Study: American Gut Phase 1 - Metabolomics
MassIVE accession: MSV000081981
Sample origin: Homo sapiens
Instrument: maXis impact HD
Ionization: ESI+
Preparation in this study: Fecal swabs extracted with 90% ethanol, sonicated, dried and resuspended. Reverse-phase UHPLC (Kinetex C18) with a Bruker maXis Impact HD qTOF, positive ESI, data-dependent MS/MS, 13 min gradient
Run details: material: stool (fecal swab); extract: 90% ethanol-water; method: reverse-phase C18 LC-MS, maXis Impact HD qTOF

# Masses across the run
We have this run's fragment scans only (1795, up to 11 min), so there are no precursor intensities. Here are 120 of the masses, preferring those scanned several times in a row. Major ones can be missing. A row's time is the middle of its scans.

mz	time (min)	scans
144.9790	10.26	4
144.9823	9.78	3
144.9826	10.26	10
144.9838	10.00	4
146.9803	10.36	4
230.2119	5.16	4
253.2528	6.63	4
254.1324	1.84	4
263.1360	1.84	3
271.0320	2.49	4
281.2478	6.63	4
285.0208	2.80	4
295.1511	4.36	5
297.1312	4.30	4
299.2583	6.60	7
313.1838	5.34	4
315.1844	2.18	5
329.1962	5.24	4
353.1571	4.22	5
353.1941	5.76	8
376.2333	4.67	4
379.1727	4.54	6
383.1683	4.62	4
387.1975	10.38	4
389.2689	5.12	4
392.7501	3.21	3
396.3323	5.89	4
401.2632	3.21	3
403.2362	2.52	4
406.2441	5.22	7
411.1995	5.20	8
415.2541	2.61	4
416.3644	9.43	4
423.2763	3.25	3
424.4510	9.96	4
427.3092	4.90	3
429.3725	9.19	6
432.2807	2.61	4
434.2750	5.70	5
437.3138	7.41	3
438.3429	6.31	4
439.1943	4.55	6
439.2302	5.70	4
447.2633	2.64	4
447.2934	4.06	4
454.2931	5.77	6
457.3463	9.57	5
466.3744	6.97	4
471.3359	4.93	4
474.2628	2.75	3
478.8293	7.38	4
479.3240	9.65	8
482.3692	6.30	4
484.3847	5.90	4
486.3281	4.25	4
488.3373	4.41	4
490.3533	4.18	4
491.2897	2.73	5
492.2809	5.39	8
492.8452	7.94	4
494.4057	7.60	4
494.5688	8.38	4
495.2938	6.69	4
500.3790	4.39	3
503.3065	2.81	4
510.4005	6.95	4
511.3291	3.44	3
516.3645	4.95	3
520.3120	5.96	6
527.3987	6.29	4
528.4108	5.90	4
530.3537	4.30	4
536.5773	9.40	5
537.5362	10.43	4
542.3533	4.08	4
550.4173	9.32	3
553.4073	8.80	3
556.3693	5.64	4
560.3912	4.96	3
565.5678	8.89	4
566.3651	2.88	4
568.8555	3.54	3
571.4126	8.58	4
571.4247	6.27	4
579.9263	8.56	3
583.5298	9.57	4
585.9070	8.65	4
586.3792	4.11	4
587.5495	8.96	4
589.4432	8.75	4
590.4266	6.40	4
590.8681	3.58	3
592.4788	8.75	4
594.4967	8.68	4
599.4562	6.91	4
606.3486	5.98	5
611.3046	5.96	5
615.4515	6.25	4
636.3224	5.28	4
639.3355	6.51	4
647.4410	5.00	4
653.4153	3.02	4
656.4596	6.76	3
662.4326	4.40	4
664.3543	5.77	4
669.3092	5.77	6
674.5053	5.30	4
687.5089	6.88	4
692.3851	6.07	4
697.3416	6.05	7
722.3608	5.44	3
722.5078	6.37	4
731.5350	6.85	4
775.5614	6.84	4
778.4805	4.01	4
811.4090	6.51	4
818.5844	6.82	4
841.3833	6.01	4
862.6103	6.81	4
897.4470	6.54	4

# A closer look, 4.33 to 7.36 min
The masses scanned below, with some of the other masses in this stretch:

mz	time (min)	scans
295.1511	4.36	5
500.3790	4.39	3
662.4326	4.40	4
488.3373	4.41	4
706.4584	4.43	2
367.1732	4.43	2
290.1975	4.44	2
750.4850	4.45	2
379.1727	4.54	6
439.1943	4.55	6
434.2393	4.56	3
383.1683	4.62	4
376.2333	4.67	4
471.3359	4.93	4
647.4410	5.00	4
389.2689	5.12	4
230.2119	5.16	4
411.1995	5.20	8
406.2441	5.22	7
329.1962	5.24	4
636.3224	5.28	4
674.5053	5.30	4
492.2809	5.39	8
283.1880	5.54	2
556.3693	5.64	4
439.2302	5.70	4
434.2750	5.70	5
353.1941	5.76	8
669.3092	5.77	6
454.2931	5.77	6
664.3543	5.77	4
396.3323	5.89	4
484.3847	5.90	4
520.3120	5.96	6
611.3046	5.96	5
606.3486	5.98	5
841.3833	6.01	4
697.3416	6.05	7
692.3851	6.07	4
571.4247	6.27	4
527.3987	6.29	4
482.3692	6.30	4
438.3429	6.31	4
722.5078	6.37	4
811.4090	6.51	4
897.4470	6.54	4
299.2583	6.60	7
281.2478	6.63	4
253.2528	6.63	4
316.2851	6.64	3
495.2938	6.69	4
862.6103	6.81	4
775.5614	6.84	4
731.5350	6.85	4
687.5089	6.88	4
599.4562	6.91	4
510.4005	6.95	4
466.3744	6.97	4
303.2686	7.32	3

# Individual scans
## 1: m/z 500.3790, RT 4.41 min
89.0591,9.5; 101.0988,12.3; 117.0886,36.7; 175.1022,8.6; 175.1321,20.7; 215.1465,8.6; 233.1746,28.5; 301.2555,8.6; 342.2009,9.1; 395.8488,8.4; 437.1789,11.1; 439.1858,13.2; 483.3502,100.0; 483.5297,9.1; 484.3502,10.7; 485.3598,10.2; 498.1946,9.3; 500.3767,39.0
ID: Likely PPG (8), CC(O)COC(C)COC(C)COC(C)COC(C)COC(C)COC(C)COC(C)CO or a close isomer (C24H50O9, [M+NH4]+). Likely class: Organooxygen compounds. This scan alone may not settle the call.
Fragment ions: 89.0591 C4H9O2+; 175.1321 C9H19O3+; 233.1746 C12H25O4+; 483.3502 C24H51O9+ (loss of NH3); 500.3767 precursor
Chance of each structure for C24H50O9 [M+NH4]+: PPG (8), CC(O)COC(C)COC(C)COC(C)COC(C)COC(C)COC(C)COC(C)CO (0.41); CC(O)COC(C)COC(C)COC(C)COCC(C)OCC(C)OCC(C)OCC(C)O (0.07); OCCCOCCCOCCCOCCCOCCCOCCCOCCCOCCCO (0.03); not listed (0.49)

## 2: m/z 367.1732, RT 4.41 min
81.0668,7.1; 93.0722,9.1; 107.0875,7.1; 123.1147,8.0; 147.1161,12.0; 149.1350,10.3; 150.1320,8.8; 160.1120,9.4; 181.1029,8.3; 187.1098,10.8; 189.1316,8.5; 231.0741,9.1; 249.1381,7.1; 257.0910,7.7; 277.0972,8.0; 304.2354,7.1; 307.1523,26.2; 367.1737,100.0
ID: Tentative composition C17H28NaO7+. This scan alone may not settle the call.

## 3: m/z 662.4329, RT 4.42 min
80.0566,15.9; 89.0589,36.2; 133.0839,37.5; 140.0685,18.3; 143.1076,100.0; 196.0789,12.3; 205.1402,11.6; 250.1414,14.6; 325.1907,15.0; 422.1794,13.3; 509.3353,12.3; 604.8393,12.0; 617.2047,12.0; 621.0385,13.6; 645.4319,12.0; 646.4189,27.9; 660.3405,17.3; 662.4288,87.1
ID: Ion formula C30H64NO14+; adduct and structure open. This scan alone may not settle the call.

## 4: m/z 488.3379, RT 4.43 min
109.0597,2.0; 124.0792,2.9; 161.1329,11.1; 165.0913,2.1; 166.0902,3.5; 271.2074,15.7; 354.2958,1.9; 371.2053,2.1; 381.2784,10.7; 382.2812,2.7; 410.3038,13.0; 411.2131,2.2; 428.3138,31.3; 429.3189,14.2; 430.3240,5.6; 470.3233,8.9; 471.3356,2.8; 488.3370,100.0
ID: C29H46NO5+; most likely C29H45NO5 as [M+H]+. No structure assigned. Likely class: Steroids and steroid derivatives.
Fragment ions: 161.1329 C12H17+; 165.0913 C10H13O2+; 381.2784 C26H37O2+ (loss of C3H9NO3); 410.3038 C27H40NO2+ (loss of C2H6O3); 428.3138 C27H42NO3+ (loss of C2H4O2); 470.3233 C29H44NO4+ (loss of H2O); 488.3370 precursor

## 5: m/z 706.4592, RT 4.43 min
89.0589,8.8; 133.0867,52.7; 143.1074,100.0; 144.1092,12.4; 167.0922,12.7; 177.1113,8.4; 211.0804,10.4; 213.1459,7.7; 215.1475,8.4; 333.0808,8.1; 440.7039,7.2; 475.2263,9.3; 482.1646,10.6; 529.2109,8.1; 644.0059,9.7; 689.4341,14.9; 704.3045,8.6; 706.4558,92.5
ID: Tentative composition C32H68NO15+.

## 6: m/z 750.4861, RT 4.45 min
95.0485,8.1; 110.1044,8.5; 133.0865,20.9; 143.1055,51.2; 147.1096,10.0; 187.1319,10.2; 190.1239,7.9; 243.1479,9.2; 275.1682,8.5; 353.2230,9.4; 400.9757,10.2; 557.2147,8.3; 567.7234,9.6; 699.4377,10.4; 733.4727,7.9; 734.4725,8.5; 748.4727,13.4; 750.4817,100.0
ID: Tentative composition C34H72NO16+. This scan alone may not settle the call.

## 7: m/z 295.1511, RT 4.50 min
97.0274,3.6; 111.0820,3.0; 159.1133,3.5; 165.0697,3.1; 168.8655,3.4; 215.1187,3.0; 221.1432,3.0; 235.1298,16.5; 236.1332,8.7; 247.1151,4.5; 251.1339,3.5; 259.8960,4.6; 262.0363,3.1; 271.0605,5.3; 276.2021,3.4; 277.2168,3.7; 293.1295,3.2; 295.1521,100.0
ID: Tentative composition C14H24NaO5+.

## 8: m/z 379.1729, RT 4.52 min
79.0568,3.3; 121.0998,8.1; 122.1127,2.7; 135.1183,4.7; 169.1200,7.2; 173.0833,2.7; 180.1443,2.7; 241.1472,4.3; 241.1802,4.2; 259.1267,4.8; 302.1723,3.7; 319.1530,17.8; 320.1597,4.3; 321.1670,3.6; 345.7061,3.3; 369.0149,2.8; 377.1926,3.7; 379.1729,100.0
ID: Tentative composition C18H28NaO7+.

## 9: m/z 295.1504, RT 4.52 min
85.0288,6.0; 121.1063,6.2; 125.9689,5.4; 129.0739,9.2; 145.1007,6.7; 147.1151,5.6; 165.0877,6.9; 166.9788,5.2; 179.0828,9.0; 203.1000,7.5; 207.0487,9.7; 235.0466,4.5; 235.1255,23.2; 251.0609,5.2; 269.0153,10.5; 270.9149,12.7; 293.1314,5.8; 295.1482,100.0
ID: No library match. Formula: undetermined. Low-mass fragments fit 145.1007 C11H13+, 85.0288 C4H5O2+.

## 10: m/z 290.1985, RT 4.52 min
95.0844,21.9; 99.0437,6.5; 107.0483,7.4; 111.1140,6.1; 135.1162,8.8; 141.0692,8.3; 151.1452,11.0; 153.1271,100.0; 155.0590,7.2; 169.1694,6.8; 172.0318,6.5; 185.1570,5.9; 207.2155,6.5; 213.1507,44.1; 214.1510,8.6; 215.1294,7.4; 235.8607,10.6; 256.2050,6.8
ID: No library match. Formula: undetermined. Low-mass fragments fit 169.1694 C10H21N2+.

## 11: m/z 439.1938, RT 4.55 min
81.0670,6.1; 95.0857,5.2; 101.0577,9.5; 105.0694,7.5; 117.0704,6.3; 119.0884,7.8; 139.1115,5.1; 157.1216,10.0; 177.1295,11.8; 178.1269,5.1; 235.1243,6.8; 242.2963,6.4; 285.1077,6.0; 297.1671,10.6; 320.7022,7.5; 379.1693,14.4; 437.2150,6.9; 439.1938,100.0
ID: Tentative composition C20H32NaO9+. This scan alone may not settle the call.

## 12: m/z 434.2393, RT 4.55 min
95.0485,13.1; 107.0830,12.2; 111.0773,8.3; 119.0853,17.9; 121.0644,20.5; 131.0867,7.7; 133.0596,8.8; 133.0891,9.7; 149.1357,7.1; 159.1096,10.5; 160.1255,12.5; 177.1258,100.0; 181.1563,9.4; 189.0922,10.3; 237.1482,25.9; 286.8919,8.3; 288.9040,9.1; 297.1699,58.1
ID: Ion formula C20H36NO9+; adduct and structure open. This scan alone may not settle the call.

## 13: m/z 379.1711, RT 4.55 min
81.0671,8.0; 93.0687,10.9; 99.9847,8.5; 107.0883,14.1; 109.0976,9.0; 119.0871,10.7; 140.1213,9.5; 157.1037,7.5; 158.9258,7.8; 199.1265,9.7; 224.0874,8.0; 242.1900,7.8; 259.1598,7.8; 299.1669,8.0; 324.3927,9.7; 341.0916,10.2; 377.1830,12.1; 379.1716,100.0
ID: Tentative composition C18H28NaO7+. This scan alone may not settle the call.

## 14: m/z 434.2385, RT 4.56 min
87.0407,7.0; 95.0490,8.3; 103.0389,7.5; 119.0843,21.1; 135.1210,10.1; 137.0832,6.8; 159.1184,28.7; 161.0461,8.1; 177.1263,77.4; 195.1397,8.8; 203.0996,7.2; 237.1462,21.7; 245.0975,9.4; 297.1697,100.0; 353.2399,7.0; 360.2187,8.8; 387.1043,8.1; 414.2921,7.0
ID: Tentative composition C20H36NO9+.
Fragment ions: 95.0490 C6H7O+; 103.0389 C4H7O3+; 119.0843 C9H11+; 177.1263 C12H17O+; 297.1697 C16H25O5+ (loss of C4H11NO4)

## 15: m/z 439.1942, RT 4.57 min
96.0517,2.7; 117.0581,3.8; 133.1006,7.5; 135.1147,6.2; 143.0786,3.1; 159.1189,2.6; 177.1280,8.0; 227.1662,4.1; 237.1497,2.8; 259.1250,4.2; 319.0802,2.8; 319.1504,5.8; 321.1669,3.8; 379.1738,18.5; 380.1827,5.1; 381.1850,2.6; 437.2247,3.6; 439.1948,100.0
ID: Tentative composition C20H32NaO9+.

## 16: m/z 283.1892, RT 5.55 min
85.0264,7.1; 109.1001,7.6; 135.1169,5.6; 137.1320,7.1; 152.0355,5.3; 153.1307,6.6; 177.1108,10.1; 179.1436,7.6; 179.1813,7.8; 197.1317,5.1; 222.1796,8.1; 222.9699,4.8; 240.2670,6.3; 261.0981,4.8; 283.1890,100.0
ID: Tentative composition C14H28NaO4+. This scan alone may not settle the call.

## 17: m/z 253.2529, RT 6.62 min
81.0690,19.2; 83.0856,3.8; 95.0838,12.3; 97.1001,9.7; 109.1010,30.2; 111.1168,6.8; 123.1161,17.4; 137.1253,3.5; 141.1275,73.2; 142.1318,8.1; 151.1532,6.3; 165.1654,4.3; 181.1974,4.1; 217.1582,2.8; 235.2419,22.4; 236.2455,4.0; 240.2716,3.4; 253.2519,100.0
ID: Ion formula C17H33O+; adduct and structure open.
Fragment ions: 81.0690 C6H9+ (loss of C11H24O); 83.0856 C6H11+ (loss of C11H22O); 97.1001 C7H13+ (loss of C10H20O); 109.1010 C8H13+ (loss of C9H20O); 111.1168 C8H15+ (loss of C9H18O); 123.1161 C9H15+ (loss of C8H18O); 141.1275 C9H17O+ (loss of C8H16); 235.2419 C17H31+ (loss of H2O); 253.2519 precursor

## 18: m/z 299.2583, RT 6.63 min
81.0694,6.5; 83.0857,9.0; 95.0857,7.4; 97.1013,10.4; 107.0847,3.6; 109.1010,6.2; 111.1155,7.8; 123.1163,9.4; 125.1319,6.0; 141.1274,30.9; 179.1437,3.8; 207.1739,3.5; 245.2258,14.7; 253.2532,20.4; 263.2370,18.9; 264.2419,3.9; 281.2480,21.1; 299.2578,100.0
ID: Ion formula C18H35O3+; adduct and structure open. Likely class: Fatty Acyls.
Fragment ions: 81.0694 C6H9+; 83.0857 C6H11+; 95.0857 C7H11+; 97.1013 C7H13+; 107.0847 C8H11+; 109.1010 C8H13+ (loss of C10H22O3); 123.1163 C9H15+ (loss of C9H20O3); 125.1319 C9H17+ (loss of C9H18O3); 141.1274 C9H17O+ (loss of C9H18O2); 245.2258 C18H29+ (loss of 3 H2O); 253.2532 C17H33O+ (loss of CH2O2); 263.2370 C18H31O+ (loss of 2 H2O); 281.2480 C18H33O2+ (loss of H2O); 299.2578 precursor

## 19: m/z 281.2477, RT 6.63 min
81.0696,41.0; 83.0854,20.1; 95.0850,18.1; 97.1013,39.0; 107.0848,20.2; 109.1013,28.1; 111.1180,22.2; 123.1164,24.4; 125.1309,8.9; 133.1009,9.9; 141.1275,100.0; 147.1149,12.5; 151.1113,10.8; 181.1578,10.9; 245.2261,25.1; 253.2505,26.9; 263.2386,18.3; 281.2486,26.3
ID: Ion formula C18H33O2+; adduct and structure open.
Fragment ions: 81.0696 C6H9+; 83.0854 C6H11+ (loss of C12H22O2); 95.0850 C7H11+ (loss of C11H22O2); 97.1013 C7H13+ (loss of C11H20O2); 107.0848 C8H11+ (loss of C10H22O2); 109.1013 C8H13+ (loss of C10H20O2); 123.1164 C9H15+ (loss of C9H18O2); 141.1275 C9H17O+ (loss of C9H16O); 151.1113 C10H15O+ (loss of C8H18O); 181.1578 C12H21O+ (loss of C6H12O); 245.2261 C18H29+ (loss of 2 H2O); 253.2505 C17H33O+ (loss of CO); 281.2486 precursor

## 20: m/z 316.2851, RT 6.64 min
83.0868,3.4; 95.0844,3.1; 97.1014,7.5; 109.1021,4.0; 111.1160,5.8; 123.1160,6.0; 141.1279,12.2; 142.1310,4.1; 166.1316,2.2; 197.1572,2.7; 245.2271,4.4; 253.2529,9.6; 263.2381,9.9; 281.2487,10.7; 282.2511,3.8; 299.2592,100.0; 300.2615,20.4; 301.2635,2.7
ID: C18H38NO3+; most likely C18H34O3 as [M+NH4]+. No structure assigned. Likely class: Fatty Acyls.
Fragment ions: 97.1014 C7H13+; 111.1160 C8H15+; 123.1160 C9H15+; 141.1279 C9H17O+ (loss of C9H21NO2); 245.2271 C18H29+; 253.2529 C17H33O+ (loss of CH5NO2); 299.2592 C18H35O3+ (loss of NH3)
Chance of each structure for C18H34O3 [M+NH4]+: 10-Oxooctadecanoic acid, CCCCCCCCC(=O)CCCCCCCCC(=O)O (0.28); FA 18:1+1O, CCCCCCCCC1OC1CCCCCCCC(=O)O (0.05); not listed (0.67)

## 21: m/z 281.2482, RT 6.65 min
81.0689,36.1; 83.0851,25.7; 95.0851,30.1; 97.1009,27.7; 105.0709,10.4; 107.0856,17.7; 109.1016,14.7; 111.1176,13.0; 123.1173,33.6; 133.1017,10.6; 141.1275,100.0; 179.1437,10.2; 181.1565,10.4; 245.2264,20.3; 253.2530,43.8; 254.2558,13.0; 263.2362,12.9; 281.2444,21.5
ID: Comes out with scan 20, and together they fit one molecule, C18H34O3, as [M+NH4]+ there and [M+H-H2O]+ here. That would make the ion C18H33O2+.
Fragment ions: 81.0689 C6H9+; 83.0851 C6H11+ (loss of C12H22O2); 95.0851 C7H11+ (loss of C11H22O2); 97.1009 C7H13+ (loss of C11H20O2); 107.0856 C8H11+ (loss of C10H22O2); 109.1016 C8H13+ (loss of C10H20O2); 111.1176 C8H15+ (loss of C10H18O2); 123.1173 C9H15+ (loss of C9H18O2); 141.1275 C9H17O+ (loss of C9H16O); 179.1437 C12H19O+ (loss of C6H14O); 245.2264 C18H29+ (loss of 2 H2O); 253.2530 C17H33O+ (loss of CO); 263.2362 C18H31O+ (loss of H2O); 281.2444 precursor

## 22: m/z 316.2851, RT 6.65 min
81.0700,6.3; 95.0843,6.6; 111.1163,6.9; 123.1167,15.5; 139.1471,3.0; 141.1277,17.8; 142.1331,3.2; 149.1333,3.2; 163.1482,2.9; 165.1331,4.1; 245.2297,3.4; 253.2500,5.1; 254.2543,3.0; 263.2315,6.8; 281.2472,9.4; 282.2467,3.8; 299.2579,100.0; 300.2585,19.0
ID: C18H38NO3+; most likely C18H34O3 as [M+NH4]+. No structure assigned. Likely class: Fatty Acyls.
Fragment ions: 81.0700 C6H9+; 111.1163 C8H15+; 123.1167 C9H15+; 141.1277 C9H17O+ (loss of C9H21NO2); 281.2472 C18H33O2+ (loss of H2O + NH3); 299.2579 C18H35O3+ (loss of NH3)
Chance of each structure for C18H34O3 [M+NH4]+: 10-Oxooctadecanoic acid, CCCCCCCCC(=O)CCCCCCCCC(=O)O (0.28); FA 18:1+1O, CCCCCCCCC1OC1CCCCCCCC(=O)O (0.05); not listed (0.67)

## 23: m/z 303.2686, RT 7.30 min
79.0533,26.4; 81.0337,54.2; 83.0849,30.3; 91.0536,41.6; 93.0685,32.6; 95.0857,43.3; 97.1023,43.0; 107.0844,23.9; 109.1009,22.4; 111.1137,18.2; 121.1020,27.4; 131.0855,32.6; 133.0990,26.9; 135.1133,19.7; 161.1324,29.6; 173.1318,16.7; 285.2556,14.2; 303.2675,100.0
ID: Ion formula C21H35O+; adduct and structure open.
Fragment ions: 79.0533 C6H7+; 81.0337 C5H5O+; 83.0849 C6H11+; 91.0536 C7H7+; 95.0857 C7H11+; 107.0844 C8H11+ (loss of C13H24O); 109.1009 C8H13+ (loss of C13H22O); 131.0855 C10H11+ (loss of C11H24O); 161.1324 C12H17+ (loss of C9H18O); 173.1318 C13H17+ (loss of C8H18O); 285.2556 C21H33+ (loss of H2O); 303.2675 precursor
Chance of each structure for C21H34O [M+H]+: pregnan-21-al, CC12CCC3C(CCC4CCCCC43C)C1CCC2CC=O (0.13); CC1CCC2C3CCC4CC(=O)CC(C)C4(C)C3CCC12C (0.05); CC1(C)CC2C3CCC4CCCCC4(C)C3CCC2(C)C1=O (0.05); CCC1C(=O)CC2C3CCC4CCCCC4(C)C3CCC12C (0.04); CCC1CCC2C3CCC4CC(=O)CCC4(C)C3CCC12C (0.04); not listed (0.69)

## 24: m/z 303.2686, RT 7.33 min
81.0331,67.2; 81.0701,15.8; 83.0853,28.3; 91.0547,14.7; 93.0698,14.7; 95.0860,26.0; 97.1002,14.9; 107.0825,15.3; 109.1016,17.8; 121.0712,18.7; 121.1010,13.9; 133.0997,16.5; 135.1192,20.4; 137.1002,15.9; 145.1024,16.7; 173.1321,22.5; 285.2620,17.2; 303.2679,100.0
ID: Ion formula C21H35O+; adduct and structure open.
Fragment ions: 81.0331 C5H5O+; 81.0701 C6H9+; 83.0853 C6H11+; 91.0547 C7H7+; 93.0698 C7H9+; 95.0860 C7H11+; 97.1002 C7H13+; 109.1016 C8H13+ (loss of C13H22O); 121.1010 C9H13+ (loss of C12H22O); 173.1321 C13H17+ (loss of C8H18O); 303.2679 precursor
Chance of each structure for C21H34O [M+H]+: pregnan-21-al, CC12CCC3C(CCC4CCCCC43C)C1CCC2CC=O (0.10); CCC1CCC2C3CCC4CCCC(=O)C4(C)C3CCC12C (0.08); CC1(C)CC2C3CCC4CCCCC4(C)C3CCC2(C)C1=O (0.08); CCC1CCC2C3CCC4CC(=O)CCC4(C)C3CCC12C (0.03); not listed (0.71)

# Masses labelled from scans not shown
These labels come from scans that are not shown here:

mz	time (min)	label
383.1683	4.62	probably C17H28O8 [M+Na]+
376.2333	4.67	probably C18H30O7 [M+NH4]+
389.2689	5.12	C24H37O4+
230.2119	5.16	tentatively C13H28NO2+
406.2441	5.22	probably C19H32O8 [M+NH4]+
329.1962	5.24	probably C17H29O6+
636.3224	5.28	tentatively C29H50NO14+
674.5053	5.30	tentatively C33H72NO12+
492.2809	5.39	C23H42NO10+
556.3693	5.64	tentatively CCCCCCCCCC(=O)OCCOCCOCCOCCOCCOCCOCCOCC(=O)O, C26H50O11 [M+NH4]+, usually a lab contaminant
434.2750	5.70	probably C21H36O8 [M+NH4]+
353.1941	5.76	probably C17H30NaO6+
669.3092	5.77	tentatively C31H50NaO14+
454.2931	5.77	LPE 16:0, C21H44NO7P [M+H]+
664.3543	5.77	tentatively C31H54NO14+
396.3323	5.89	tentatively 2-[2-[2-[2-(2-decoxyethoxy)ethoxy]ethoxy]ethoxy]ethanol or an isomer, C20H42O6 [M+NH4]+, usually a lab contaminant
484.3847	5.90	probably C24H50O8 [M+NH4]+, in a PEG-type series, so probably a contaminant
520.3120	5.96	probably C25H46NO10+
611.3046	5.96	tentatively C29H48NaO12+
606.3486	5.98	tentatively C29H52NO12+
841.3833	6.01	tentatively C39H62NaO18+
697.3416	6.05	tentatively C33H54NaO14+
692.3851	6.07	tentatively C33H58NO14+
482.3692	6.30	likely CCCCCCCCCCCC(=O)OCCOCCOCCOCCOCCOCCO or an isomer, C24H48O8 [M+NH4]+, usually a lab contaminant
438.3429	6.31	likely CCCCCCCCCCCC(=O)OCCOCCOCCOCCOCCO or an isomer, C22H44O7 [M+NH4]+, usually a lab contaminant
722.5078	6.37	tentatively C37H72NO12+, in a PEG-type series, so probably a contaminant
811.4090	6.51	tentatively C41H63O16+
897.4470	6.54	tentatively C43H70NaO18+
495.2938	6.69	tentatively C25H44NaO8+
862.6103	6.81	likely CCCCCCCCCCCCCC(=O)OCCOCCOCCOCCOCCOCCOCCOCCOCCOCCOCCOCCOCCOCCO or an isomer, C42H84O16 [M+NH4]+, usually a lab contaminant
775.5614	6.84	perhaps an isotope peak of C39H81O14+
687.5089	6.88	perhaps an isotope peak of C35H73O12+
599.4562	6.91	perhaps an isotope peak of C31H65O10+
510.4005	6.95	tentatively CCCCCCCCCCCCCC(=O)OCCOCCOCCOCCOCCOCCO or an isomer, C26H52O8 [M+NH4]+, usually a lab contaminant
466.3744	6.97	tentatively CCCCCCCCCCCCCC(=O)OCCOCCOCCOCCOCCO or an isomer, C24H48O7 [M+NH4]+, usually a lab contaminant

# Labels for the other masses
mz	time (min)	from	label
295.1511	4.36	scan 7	tentatively C14H24NaO5+
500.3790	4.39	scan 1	likely PPG (8) or an isomer, C24H50O9 [M+NH4]+, usually a lab contaminant
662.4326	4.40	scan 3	probably C30H64NO14+, in a PEG-type series, so probably a contaminant
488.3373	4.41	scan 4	probably C29H45NO5 [M+H]+
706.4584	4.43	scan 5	tentatively C32H68NO15+, in a PEG-type series, so probably a contaminant
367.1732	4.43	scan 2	tentatively C17H28NaO7+
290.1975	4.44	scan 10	not assigned
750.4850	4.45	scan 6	tentatively C34H72NO16+, in a PEG-type series, so probably a contaminant
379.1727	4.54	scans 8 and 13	tentatively C18H28NaO7+
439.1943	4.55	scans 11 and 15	tentatively C20H32NaO9+
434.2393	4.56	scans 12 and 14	probably C20H36NO9+
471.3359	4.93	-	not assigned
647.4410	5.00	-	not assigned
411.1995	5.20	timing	probably [M+Na]+ of the molecule that gives 406.2441 (C19H32O8)
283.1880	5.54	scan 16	tentatively C14H28NaO4+
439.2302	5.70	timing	probably [M+Na]+ of the molecule that gives 434.2750 (C21H36O8)
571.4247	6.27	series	probably a PEG-type polymer or detergent, in a series 44.026 Da apart in neutral mass
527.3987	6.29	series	probably a PEG-type polymer or detergent, in a series 44.026 Da apart in neutral mass
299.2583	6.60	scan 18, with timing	probably [M+H]+ of the molecule that gives 316.2851 (C18H34O3)
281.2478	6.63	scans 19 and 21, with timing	probably [M+H-H2O]+ of the molecule that gives 316.2851 (C18H34O3)
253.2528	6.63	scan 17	C17H33O+
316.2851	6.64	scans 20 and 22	probably C18H34O3 [M+NH4]+
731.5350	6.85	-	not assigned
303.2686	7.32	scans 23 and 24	C21H35O+

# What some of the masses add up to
- At 5.22 min, 2 masses probably come from one molecule, C19H32O8: 406.2441 [M+NH4]+ and 411.1995 [M+Na]+.
- At 5.70 min, 2 masses probably come from one molecule, C21H36O8: 434.2750 [M+NH4]+ and 439.2302 [M+Na]+.
- At 6.64 min, 3 masses probably come from one molecule, C18H34O3: 316.2851 [M+NH4]+, 299.2583 [M+H]+ and 281.2478 [M+H-H2O]+.